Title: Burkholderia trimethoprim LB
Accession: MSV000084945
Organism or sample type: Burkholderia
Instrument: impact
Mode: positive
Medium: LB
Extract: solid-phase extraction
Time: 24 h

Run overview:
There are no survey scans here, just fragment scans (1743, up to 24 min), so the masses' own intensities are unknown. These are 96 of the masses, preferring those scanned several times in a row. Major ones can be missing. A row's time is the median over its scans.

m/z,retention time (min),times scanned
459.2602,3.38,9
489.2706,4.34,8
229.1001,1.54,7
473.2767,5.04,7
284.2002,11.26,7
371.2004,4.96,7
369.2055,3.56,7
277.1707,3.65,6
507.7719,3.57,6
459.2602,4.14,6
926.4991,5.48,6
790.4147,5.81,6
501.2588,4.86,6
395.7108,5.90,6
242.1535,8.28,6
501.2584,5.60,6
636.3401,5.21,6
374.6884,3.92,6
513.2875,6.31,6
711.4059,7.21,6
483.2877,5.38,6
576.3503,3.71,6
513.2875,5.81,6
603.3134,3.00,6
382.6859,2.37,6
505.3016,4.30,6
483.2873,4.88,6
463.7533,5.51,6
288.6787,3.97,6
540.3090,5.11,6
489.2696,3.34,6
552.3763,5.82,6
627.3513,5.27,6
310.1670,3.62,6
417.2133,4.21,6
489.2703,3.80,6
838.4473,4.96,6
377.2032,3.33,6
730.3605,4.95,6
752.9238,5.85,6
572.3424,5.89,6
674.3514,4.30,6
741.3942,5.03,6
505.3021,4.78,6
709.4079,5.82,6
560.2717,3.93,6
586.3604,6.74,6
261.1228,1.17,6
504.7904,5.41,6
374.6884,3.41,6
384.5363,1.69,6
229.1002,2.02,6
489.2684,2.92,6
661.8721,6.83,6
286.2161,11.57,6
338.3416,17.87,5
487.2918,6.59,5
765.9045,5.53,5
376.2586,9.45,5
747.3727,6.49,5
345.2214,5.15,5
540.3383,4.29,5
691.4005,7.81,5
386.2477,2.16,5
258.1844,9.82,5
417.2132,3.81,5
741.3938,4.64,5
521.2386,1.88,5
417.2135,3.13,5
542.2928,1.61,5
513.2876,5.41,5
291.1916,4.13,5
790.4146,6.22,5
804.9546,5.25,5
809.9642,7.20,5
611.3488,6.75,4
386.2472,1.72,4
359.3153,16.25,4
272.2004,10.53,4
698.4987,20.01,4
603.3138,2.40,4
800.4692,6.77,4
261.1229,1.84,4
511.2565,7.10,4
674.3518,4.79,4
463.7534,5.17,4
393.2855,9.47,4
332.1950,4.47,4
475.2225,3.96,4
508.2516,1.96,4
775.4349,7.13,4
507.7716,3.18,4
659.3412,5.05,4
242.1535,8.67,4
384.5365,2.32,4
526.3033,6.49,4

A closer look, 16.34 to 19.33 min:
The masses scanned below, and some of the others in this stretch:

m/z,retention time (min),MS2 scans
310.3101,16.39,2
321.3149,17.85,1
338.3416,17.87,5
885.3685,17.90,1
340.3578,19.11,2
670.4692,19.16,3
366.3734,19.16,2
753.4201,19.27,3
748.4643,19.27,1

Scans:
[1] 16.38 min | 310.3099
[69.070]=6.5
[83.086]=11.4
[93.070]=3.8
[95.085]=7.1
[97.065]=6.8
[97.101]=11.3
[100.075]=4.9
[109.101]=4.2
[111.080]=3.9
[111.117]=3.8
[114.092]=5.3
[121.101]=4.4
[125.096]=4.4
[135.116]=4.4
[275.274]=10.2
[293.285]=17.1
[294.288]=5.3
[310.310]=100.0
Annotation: The ion is C20H40NO+. Estimated probability 1.00.
Annotated peaks: 69.070 C5H9+; 83.086 C6H11+; 93.070 C7H9+; 95.085 C7H11+; 97.065 C6H9O+; 97.101 C7H13+; 100.075 C5H10NO+; 109.101 C8H13+; 111.080 C7H11O+ (loss of C13H29N); 111.117 C8H15+ (loss of C12H25NO); 114.092 C6H12NO+ (loss of C14H28); 121.101 C9H13+; 125.096 C8H13O+ (loss of C12H27N); 135.116 C10H15+; 275.274 C20H35+ (loss of H2O + NH3); 310.310 C20H40NO+ precursor

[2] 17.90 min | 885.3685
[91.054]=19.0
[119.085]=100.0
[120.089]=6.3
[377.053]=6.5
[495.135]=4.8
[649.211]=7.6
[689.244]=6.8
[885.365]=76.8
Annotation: [M+H]+ of C53H58O8P2; best candidate, uncertain: CC(C)(c1ccccc1)c1ccc(OP2(=O)OCC3(CO2)COP(=O)(Oc2ccc(C(C)(C)c4ccccc4)cc2C(C)(C)c2ccccc2)OC3)c(C(C)(C)c2ccccc2)c1. This scan alone may not settle the call. Estimated probability 0.52.
Annotated peaks: 91.054 C7H7+; 119.085 C9H11+; 377.053 C14H19O8P2+; 885.365 C53H59O8P2+ precursor
Structure candidates for C53H58O8P2 [M+H]+, most likely first: CC(C)(c1ccccc1)c1ccc(OP2(=O)OCC3(CO2)COP(=O)(Oc2ccc(C(C)(C)c4ccccc4)cc2C(C)(C)c2ccccc2)OC3)c(C(C)(C)c2ccccc2)c1 (52%); not listed (48%)

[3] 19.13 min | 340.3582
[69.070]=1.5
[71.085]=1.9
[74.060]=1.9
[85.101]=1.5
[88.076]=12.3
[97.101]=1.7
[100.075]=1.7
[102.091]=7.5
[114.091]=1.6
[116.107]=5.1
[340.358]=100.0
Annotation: [M+H]+ of C22H45NO; a weak lead is Docosanamide, CCCCCCCCCCCCCCCCCCCCCC(N)=O or something close to it. Estimated probability 0.67. Class: Fatty Acyls.
Annotated peaks: 69.070 C5H9+; 71.085 C5H11+; 74.060 C3H8NO+; 85.101 C6H13+; 88.076 C4H10NO+; 97.101 C7H13+; 100.075 C5H10NO+; 102.091 C5H12NO+; 114.091 C6H12NO+; 116.107 C6H14NO+; 340.358 C22H46NO+ precursor

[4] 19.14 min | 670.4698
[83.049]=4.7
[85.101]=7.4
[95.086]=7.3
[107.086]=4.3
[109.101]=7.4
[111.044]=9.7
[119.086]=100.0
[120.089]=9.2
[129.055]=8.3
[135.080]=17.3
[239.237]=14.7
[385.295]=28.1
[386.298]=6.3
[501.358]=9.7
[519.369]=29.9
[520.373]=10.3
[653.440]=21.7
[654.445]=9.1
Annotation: Tentative composition C40H64NO7+. Estimated probability 0.70.
Annotated peaks: 83.049 C5H7O+; 85.101 C6H13+; 95.086 C7H11+; 109.101 C8H13+; 111.044 C6H7O2+; 119.086 C9H11+; 129.055 C6H9O3+; 135.080 C9H11O+; 239.237 C16H31O+; 385.295 C22H41O5+; 501.358 C31H49O5+ (loss of C9H15NO2); 519.369 C31H51O6+ (loss of C9H13NO); 653.440 C40H61O7+ (loss of NH3)
Structure candidates for C40H60O7 [M+NH4]+, most likely first: CCCCCCCCCCCCCCCC(=O)OCC(O)C1OC(c2ccc(C)c(C)c2)OC2COC(c3ccc(C)c(C)c3)OC21 (in silico) (11%); CCCCCCCCCCCCCCCC(=O)OC(CO)C1OC(c2ccc(C)c(C)c2)OC2COC(c3ccc(C)c(C)c3)OC21 (in silico) (3%); not listed (86%)

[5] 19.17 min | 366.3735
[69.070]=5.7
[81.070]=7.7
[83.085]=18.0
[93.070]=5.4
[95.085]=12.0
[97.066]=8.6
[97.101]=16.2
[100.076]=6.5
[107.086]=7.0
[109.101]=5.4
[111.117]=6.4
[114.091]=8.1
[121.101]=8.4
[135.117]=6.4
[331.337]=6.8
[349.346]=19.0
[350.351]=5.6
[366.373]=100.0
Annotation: Ion C24H48NO+, likely [M+H]+ of C24H47NO; structure open. Estimated probability 0.93. Class: Fatty Acyls.
Annotated peaks: 69.070 C5H9+; 81.070 C6H9+; 83.085 C6H11+; 93.070 C7H9+; 95.085 C7H11+; 97.066 C6H9O+; 97.101 C7H13+; 100.076 C5H10NO+; 107.086 C8H11+; 109.101 C8H13+; 111.117 C8H15+; 114.091 C6H12NO+; 121.101 C9H13+; 135.117 C10H15+; 331.337 C24H43+ (loss of H2O + NH3); 349.346 C24H45O+ (loss of NH3); 366.373 C24H48NO+ precursor

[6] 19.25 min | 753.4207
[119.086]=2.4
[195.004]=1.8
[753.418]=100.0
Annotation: Reads as siloxane background ion. This scan alone may not settle the call. Estimated probability 0.92.

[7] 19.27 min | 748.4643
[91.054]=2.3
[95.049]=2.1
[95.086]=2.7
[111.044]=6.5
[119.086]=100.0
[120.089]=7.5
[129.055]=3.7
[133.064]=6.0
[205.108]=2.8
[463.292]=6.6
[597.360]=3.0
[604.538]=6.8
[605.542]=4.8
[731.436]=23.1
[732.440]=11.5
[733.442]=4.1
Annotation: Losses from the precursor: NH3 to 731.436. Small ions: 119.086 C9H11+, 111.044 C6H7O2+.

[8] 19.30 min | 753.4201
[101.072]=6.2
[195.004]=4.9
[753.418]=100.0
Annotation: Reads as siloxane background ion. This scan alone may not settle the call. Estimated probability 0.93.

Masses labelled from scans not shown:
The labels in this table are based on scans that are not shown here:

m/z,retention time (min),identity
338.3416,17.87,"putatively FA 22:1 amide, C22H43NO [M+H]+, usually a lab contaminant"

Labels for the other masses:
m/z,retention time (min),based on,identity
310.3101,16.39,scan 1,C20H40NO+
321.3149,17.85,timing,"probably [M+H-NH3]+ of the molecule that gives 338.3416 (putatively FA 22:1 amide), usually a lab contaminant"
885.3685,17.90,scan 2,"tentatively CC(C)(c1ccccc1)c1ccc(OP2(=O)OCC3(CO2)COP(=O)(Oc2ccc(C(C)(C)c4ccccc4)cc2C(C)(C)c2ccccc2)OC3)c(C(C)(C)c2ccccc2)c1, C53H58O8P2 [M+H]+, usually a lab contaminant"
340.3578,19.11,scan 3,"tentatively Docosanamide or an isomer, C22H45NO [M+H]+, usually a lab contaminant"
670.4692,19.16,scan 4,tentatively C40H64NO7+
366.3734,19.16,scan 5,probably C24H47NO [M+H]+
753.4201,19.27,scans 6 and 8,probably a siloxane background ion
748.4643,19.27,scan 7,unknown

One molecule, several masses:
- At 17.87 min, 2 masses probably come from one molecule, putatively FA 22:1 amide (C22H43NO), usually a lab contaminant: 338.3416 [M+H]+ and 321.3149 [M+H-NH3]+.